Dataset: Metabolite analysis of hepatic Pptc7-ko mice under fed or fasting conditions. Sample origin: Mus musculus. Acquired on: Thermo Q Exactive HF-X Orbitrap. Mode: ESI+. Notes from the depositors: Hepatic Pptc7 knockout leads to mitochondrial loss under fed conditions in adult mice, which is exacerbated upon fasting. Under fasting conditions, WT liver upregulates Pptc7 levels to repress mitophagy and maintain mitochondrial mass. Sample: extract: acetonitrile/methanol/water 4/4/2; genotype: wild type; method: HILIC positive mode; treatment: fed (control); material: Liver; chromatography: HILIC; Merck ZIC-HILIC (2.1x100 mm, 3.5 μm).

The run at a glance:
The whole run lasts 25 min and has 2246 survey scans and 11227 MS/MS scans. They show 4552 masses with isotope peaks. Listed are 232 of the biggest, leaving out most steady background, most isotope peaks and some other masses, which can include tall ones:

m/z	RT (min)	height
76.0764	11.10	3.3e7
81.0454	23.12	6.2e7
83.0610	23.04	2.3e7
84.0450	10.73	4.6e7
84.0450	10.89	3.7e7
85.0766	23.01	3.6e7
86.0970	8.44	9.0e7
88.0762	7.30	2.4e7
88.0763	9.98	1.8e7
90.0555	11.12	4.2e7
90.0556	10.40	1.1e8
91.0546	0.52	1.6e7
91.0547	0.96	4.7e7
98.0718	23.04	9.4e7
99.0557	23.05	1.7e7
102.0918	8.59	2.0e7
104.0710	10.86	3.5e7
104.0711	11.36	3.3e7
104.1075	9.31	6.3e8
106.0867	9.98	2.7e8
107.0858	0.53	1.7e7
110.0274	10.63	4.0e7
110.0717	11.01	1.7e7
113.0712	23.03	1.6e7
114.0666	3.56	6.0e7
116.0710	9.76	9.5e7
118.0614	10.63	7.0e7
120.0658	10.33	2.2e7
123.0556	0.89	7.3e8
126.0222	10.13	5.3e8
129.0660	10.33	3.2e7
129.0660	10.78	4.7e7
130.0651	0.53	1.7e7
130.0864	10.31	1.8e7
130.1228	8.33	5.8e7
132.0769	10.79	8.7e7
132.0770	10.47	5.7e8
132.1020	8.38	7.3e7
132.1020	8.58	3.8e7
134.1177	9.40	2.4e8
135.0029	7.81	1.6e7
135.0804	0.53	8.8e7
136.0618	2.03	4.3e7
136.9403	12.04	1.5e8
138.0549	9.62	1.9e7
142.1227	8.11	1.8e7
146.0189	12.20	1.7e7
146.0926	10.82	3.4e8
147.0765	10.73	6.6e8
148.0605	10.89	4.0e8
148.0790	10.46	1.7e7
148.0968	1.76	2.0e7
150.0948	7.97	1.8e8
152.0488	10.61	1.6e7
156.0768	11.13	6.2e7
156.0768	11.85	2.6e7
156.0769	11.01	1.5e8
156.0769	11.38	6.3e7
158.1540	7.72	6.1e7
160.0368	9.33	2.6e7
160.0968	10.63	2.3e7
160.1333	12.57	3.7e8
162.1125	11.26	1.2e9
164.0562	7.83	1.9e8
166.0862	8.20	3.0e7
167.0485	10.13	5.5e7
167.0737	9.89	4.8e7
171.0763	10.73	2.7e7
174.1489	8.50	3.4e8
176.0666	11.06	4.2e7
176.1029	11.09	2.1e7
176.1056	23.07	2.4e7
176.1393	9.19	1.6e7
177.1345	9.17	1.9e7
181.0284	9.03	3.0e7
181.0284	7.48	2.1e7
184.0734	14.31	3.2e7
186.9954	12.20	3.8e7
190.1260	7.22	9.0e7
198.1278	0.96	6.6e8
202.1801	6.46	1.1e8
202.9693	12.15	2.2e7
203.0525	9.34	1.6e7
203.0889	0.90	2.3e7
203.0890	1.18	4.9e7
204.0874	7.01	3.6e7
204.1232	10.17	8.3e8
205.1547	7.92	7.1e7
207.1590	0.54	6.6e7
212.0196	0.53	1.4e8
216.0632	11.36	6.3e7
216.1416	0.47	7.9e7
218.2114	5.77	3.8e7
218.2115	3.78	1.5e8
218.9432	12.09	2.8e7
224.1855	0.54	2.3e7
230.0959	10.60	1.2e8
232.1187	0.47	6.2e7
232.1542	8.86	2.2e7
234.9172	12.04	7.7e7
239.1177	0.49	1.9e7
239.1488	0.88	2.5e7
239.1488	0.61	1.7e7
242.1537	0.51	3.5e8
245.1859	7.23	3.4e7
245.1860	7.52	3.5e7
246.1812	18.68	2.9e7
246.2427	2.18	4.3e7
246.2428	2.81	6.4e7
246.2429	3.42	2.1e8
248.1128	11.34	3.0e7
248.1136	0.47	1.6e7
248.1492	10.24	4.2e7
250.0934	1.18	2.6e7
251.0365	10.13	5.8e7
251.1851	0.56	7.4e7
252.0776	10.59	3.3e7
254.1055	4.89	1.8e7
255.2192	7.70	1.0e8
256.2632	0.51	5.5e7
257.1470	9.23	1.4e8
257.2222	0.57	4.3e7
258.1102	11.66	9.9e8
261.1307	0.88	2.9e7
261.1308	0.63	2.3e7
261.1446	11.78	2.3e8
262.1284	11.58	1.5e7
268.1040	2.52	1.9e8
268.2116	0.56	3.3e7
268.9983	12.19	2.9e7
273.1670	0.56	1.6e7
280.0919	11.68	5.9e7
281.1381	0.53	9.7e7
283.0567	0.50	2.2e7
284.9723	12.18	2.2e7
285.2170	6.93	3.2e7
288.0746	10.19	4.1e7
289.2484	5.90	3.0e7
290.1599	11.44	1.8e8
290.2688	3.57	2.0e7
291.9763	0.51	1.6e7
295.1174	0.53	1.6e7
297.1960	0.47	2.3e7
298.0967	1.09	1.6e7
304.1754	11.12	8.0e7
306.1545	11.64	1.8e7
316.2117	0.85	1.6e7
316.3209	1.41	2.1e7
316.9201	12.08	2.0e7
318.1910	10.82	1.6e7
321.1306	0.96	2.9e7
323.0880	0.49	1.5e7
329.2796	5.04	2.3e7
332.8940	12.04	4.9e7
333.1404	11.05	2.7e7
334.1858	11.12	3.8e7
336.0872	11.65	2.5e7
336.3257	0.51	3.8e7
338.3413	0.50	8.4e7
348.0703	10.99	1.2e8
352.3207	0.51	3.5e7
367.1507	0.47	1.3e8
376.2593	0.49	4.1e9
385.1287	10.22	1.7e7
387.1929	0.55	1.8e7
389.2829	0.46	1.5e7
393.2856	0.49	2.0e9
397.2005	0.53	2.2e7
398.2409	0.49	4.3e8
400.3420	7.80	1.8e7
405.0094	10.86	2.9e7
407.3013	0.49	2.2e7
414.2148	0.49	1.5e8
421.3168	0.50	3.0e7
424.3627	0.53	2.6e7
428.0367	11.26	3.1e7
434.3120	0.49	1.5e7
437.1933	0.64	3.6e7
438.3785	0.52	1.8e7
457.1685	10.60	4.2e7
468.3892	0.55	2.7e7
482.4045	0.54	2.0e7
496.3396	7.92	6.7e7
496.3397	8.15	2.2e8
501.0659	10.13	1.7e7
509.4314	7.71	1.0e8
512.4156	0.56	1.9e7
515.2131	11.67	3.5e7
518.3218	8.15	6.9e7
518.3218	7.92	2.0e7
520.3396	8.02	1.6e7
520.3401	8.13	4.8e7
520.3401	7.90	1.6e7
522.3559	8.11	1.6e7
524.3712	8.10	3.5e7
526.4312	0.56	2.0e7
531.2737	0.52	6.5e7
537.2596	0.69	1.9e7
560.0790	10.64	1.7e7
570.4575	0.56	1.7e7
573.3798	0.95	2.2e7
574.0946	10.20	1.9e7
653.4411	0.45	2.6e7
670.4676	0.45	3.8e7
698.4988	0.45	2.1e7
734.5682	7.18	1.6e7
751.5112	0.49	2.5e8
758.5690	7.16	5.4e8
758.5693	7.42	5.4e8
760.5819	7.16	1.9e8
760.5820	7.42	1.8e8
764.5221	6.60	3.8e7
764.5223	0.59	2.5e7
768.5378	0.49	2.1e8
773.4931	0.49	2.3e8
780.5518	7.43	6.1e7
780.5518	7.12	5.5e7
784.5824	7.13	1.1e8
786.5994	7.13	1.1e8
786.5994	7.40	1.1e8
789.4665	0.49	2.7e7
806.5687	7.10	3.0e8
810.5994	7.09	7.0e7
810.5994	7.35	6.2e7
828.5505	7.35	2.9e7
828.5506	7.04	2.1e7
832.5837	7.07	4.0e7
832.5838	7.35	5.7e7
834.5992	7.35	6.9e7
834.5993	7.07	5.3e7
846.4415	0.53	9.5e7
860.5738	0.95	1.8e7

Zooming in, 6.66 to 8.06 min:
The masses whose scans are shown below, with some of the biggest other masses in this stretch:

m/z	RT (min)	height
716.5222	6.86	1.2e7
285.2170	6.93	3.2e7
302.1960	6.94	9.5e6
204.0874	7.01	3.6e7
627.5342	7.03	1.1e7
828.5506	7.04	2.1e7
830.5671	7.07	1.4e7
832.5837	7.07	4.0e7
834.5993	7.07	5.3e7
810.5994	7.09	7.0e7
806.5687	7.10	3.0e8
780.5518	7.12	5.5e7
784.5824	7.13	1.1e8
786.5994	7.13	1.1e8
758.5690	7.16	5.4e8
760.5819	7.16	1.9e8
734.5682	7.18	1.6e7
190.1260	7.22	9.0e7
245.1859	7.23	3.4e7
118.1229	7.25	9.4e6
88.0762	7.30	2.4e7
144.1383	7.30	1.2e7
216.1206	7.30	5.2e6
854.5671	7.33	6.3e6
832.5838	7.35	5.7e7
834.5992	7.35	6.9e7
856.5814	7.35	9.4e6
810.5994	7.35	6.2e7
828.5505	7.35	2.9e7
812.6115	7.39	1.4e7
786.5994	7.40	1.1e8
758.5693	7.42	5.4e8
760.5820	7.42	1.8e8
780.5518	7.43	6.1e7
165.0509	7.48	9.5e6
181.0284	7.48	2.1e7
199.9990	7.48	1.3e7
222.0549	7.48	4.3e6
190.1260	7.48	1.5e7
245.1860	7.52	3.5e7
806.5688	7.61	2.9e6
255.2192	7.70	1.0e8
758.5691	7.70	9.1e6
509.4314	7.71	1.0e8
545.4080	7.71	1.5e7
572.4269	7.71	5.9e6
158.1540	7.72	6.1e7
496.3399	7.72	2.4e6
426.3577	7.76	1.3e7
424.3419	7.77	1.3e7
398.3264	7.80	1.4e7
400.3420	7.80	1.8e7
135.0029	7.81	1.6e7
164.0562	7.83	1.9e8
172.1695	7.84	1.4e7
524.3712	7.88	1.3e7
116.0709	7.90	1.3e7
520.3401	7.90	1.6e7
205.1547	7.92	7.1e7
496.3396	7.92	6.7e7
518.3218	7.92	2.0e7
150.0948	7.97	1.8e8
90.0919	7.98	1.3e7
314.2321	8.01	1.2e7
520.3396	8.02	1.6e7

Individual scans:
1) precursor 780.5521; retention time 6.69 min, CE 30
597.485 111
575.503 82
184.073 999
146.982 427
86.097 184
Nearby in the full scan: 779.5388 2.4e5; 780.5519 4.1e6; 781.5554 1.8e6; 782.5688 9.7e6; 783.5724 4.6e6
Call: Composition C42H80NNaO8P+; not identified further. Another ion of the same compound would help confirm this.
Fragment ions:
  86.097 C5H12N+
  146.982 C2H5NaO4P+

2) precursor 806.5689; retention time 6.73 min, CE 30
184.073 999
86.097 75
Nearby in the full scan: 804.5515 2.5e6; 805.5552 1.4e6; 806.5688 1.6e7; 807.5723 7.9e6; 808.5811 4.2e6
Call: [M+H]+ of PC 38:6, C46H80NO8P (rule-based lipid annotation).
Fragment ions:
  86.097 C5H12N+
  184.073 C5H15NO4P+

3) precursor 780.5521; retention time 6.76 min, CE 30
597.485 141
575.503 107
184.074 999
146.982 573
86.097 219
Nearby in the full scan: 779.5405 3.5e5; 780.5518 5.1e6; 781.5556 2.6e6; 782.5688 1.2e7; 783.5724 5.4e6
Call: Composition C42H80NNaO8P+; not identified further. Another ion of the same compound would help confirm this.
Fragment ions:
  86.097 C5H12N+
  146.982 C2H5NaO4P+

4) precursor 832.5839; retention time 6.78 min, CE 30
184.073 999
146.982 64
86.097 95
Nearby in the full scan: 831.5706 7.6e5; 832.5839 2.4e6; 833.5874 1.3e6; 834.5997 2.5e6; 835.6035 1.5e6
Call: Likely formula C48H82NO8P ([M+H]+, ion C48H83NO8P+).
Fragment ions:
  86.097 C5H12N+
  184.073 C5H15NO4P+

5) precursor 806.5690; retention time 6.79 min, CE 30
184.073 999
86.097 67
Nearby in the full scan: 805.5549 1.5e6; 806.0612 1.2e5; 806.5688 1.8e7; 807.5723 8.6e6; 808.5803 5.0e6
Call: PC 38:6, C46H80NO8P, [M+H]+; phosphatidylcholine by its class-specific fragments.
Fragment ions:
  86.097 C5H12N+
  184.073 C5H15NO4P+

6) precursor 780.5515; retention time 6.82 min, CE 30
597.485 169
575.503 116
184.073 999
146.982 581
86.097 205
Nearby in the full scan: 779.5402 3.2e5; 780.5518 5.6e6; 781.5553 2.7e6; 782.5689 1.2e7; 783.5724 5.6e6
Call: Composition C42H80NNaO8P+; not identified further. Another ion of the same compound would help confirm this.
Fragment ions:
  86.097 C5H12N+
  146.982 C2H5NaO4P+

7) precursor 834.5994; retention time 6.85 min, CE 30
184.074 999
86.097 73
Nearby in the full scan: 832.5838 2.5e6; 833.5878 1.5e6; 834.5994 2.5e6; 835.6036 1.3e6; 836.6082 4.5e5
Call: PC 40:6, C48H84NO8P, [M+H]+; phosphatidylcholine by its class-specific fragments.
Fragment ions:
  86.097 C5H12N+
  184.074 C5H15NO4P+

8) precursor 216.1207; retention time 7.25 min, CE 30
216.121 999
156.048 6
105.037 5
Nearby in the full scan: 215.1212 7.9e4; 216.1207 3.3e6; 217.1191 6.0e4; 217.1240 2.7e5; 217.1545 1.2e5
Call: Composition C8H19NNaO4+; not identified further. Another ion of the same compound would help confirm this.

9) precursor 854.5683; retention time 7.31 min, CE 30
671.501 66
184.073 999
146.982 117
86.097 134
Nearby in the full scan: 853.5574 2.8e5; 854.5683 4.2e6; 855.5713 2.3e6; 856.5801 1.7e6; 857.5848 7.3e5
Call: Composition C48H82NNaO8P+; not identified further. Another ion of the same compound would help confirm this.
Fragment ions:
  86.097 C5H12N+
  146.982 C2H5NaO4P+

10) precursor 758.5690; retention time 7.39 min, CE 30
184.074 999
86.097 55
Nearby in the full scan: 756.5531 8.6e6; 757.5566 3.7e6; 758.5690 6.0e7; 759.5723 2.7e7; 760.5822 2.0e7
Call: Lipid PC 34:2 (C42H80NO8P, [M+H]+); chains and positions are not fixed.
Fragment ions:
  86.097 C5H12N+
  184.074 C5H15NO4P+

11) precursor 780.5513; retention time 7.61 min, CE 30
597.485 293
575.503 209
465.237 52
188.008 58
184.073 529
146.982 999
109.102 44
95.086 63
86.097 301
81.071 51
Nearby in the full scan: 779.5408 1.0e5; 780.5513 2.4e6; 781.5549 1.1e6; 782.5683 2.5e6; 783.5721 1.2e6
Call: This mass peaks at the same time as that of scan 10, and the two masses fit one molecule, C42H80NO8P, as [M+H]+ there and [M+Na]+ here. The ion is then C42H80NNaO8P+.
Fragment ions:
  81.071 C6H9+
  86.097 C5H12N+
  95.086 C7H11+
  109.102 C8H13+
  146.982 C2H5NaO4P+
  188.008 C4H8NNaO4P+
  465.237 C23H39NaO6P+

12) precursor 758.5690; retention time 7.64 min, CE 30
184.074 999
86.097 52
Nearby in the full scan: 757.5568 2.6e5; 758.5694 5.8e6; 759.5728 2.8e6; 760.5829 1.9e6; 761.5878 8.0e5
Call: Lipid PC 34:2 (C42H80NO8P, [M+H]+); chains and positions are not fixed.
Fragment ions:
  86.097 C5H12N+
  184.074 C5H15NO4P+

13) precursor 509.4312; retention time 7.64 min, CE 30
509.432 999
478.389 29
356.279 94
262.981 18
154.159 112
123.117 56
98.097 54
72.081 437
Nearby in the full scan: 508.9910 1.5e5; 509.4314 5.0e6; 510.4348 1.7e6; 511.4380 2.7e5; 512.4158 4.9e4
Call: Bis(1,2,2,6,6-pentamethyl-4-piperidyl) sebacate, C30H56N2O4, [M+H]+, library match (level 2). SMILES CN1C(C)(C)CC(OC(=O)CCCCCCCCC(=O)OC2CC(C)(C)N(C)C(C)(C)C2)CC1(C)C Isomers are not excluded.
Fragment ions:
  72.081 C4H10N+
  98.097 C6H12N+
  123.117 C9H15+
  154.159 C10H20N+ (piece *C1CC(C)(C)N(C)C(C)(C)C1)
  356.279 C20H38NO4+ (piece *OC(=O)CCCCCCCCC(=O)OC1CC(C)(C)N(C)C(C)(C)C1)
  478.389 C29H52NO4+ (CH5N lost)
  509.432 C30H57N2O4+ (precursor)

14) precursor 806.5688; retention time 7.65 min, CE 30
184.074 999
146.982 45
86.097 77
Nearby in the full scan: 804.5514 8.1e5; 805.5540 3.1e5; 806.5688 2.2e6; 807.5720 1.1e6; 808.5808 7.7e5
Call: Lipid PC 38:6 (C46H80NO8P, [M+H]+); chains and positions are not fixed.
Fragment ions:
  86.097 C5H12N+
  184.074 C5H15NO4P+

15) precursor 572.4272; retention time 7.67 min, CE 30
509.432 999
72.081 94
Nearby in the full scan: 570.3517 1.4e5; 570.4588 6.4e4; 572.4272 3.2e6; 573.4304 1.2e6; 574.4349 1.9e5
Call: Formula candidates: C30H58N3O7+ 0.24.

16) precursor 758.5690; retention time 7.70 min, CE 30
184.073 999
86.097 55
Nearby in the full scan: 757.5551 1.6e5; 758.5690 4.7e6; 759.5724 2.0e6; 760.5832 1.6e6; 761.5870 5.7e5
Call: Lipid PC 34:2 (C42H80NO8P, [M+H]+); chains and positions are not fixed.
Fragment ions:
  86.097 C5H12N+
  184.073 C5H15NO4P+

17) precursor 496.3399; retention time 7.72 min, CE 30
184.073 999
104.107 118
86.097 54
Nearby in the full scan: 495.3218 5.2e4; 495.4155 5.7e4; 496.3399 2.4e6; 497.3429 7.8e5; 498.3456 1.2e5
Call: lysophosphatidylcholine; LPC 16:0; C24H50NO7P; [M+H]+.
Fragment ions:
  86.097 C5H12N+
  104.107 C5H14NO+
  184.073 C5H15NO4P+

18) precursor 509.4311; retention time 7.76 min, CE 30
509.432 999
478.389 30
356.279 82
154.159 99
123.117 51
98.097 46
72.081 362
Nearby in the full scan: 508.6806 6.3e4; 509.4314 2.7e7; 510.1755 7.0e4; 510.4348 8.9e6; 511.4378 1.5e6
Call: Putatively Bis(1,2,2,6,6-pentamethyl-4-piperidyl) sebacate (C30H56N2O4, [M+H]+): CC1(C)CC(OC(=O)CCCCCCCCC(=O)OC2CC(C)(C)N(C)C(C)(C)C2)CC(C)(C)N1C.
Fragment ions:
  72.081 C4H10N+
  98.097 C6H12N+
  123.117 C9H15+
  154.159 C10H20N+ (piece *C1CC(C)(C)N(C)C(C)(C)C1)
  356.279 C20H38NO4+ (piece *OC(=O)CCCCCCCCC(=O)OC1CC(C)(C)N(C)C(C)(C)C1)
  478.389 C29H52NO4+ (CH5N lost)
  509.432 C30H57N2O4+ (precursor)

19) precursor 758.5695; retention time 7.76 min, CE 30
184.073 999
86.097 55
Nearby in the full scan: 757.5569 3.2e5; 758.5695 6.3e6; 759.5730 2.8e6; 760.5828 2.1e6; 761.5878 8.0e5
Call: Lipid PC 34:2 (C42H80NO8P, [M+H]+); chains and positions are not fixed.
Fragment ions:
  86.097 C5H12N+
  184.073 C5H15NO4P+

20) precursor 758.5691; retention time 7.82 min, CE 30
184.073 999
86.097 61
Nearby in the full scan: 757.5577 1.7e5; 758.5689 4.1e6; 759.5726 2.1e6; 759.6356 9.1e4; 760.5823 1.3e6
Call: Lipid PC 34:2 (C42H80NO8P, [M+H]+); chains and positions are not fixed.
Fragment ions:
  86.097 C5H12N+
  184.073 C5H15NO4P+

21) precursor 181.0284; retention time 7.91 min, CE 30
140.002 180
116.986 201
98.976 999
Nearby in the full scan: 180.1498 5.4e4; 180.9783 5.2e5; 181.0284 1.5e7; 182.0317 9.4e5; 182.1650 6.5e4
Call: Reads as calcium adduct ion (CaC6H9N2O2+).

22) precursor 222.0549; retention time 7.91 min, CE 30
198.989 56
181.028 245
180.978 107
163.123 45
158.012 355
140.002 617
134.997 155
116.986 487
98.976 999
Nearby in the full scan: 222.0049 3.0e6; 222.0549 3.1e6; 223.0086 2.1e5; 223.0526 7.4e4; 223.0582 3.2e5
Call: Reads as calcium adduct ion (CaC8H12N3O2+).

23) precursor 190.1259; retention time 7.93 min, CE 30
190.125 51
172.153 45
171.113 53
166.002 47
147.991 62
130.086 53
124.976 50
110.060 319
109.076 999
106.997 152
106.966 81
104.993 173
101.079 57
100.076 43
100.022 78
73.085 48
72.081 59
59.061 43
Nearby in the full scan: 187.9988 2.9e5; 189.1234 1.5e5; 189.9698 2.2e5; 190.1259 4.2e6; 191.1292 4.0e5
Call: Ion formula probably C9H20NOS+. This scan alone may not settle the call. Much of the strong signal is not assigned to this ion.

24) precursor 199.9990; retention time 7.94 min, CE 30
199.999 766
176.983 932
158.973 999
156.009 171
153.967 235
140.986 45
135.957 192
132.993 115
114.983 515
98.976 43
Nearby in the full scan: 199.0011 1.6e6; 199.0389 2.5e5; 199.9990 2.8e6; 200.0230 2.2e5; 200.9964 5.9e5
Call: Reads as inorganic or metal-containing ion.

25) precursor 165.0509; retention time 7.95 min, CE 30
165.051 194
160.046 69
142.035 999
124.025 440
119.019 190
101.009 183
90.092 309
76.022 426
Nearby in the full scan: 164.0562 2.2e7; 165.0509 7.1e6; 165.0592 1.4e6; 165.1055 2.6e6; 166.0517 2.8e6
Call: Reads as magnesium adduct ion (MgC6H9N2O2+).

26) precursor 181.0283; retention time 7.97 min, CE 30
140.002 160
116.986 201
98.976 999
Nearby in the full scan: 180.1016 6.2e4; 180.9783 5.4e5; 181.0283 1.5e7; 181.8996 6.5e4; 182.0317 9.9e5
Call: Reads as calcium adduct ion (CaC6H9N2O2+).

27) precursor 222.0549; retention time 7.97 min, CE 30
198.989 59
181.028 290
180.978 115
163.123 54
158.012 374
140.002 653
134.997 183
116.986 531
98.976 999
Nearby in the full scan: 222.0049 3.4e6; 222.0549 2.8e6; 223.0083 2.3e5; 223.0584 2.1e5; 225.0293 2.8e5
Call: Reads as calcium adduct ion (CaC8H12N3O2+). The spectrum may be mixed.

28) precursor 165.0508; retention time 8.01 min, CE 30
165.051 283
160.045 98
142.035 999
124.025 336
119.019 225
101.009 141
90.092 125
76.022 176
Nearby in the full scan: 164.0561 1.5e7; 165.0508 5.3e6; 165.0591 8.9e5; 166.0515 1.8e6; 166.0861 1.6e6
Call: Reads as magnesium adduct ion (MgC6H9N2O2+).

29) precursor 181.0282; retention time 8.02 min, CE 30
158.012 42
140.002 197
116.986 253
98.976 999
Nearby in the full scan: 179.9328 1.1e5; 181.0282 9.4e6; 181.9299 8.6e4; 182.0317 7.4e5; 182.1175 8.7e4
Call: Reads as calcium adduct ion (CaC6H9N2O2+).

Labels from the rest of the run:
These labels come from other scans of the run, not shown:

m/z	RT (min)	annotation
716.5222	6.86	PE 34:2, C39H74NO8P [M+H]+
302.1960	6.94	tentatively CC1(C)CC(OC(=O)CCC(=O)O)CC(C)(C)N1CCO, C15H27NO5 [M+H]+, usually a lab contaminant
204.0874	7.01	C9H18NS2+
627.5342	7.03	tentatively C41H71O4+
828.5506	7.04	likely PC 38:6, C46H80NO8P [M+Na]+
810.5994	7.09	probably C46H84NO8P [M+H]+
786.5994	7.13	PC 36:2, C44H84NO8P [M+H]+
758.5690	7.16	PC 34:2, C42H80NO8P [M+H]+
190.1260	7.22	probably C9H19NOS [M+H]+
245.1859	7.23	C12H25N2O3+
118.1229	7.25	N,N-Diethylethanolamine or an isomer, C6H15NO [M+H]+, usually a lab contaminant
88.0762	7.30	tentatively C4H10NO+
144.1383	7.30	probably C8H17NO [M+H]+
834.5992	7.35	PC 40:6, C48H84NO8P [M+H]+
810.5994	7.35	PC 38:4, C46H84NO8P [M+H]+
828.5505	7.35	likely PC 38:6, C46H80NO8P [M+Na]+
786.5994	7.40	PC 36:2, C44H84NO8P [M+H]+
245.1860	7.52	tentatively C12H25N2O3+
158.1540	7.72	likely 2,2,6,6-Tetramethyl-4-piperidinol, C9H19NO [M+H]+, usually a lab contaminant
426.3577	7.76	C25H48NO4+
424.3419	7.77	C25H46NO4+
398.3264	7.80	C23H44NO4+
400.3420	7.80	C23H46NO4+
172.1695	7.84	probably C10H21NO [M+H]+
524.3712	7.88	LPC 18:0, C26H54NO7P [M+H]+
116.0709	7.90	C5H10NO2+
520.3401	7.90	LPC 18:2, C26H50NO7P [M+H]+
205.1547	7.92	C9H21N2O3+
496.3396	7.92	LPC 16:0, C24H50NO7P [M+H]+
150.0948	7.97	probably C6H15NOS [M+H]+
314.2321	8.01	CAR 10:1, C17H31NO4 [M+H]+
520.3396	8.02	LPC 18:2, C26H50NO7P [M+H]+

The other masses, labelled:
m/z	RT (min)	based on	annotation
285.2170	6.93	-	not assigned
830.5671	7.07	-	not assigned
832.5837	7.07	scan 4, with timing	probably C48H82NO8P [M+H]+, though it may just be [M+Na]+ of the molecule that gives 810.5994 (C46H84NO8P)
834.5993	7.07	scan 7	PC 40:6, C48H84NO8P [M+H]+
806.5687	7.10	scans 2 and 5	PC 38:6, C46H80NO8P [M+H]+
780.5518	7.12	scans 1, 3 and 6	probably C42H80NNaO8P+
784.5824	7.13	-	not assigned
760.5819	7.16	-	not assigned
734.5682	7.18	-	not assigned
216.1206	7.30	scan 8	probably C8H19NNaO4+
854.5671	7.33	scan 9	probably C48H82NNaO8P+
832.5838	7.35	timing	probably [M+Na]+ of the molecule that gives 810.5994 (PC 38:4)
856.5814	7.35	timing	probably [M+Na]+ of the molecule that gives 834.5992 (PC 40:6)
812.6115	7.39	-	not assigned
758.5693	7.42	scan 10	PC 34:2, C42H80NO8P [M+H]+
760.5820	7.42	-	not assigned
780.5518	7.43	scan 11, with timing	probably [M+Na]+ of the molecule that gives 758.5693 (PC 34:2)
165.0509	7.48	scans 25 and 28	probably a magnesium adduct ion
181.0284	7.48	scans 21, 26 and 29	probably a calcium adduct ion
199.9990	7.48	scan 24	probably an inorganic or metal-containing ion
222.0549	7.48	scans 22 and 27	probably a calcium adduct ion
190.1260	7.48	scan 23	tentatively C9H20NOS+ (the spectrum may be mixed)
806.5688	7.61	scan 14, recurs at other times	PC 38:6, C46H80NO8P [M+H]+ (perhaps background, or a peak's tail)
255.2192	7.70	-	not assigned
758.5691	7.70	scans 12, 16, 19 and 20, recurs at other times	PC 34:2, C42H80NO8P [M+H]+ (perhaps background, or a peak's tail)
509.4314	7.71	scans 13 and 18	putatively Bis(1,2,2,6,6-pentamethyl-4-piperidyl) sebacate, C30H56N2O4 [M+H]+, usually a lab contaminant
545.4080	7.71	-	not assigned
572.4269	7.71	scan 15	not assigned
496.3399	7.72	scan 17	LPC 16:0, C24H50NO7P [M+H]+
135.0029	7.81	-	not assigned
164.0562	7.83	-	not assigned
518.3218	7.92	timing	probably [M+Na]+ of the molecule that gives 496.3396 (LPC 16:0)
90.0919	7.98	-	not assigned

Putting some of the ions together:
- At 7.35 min, 2 masses probably come from one molecule, PC 40:6 (C48H84NO8P): 834.5992 [M+H]+ and 856.5814 [M+Na]+.
- At 7.35 min, 2 masses probably come from one molecule, PC 38:4 (C46H84NO8P): 810.5994 [M+H]+ and 832.5838 [M+Na]+.
- At 7.42 min, 2 masses probably come from one molecule, PC 34:2 (C42H80NO8P): 758.5693 [M+H]+ and 780.5518 [M+Na]+.
- At 7.92 min, 2 masses probably come from one molecule, LPC 16:0 (C24H50NO7P): 496.3396 [M+H]+ and 518.3218 [M+Na]+.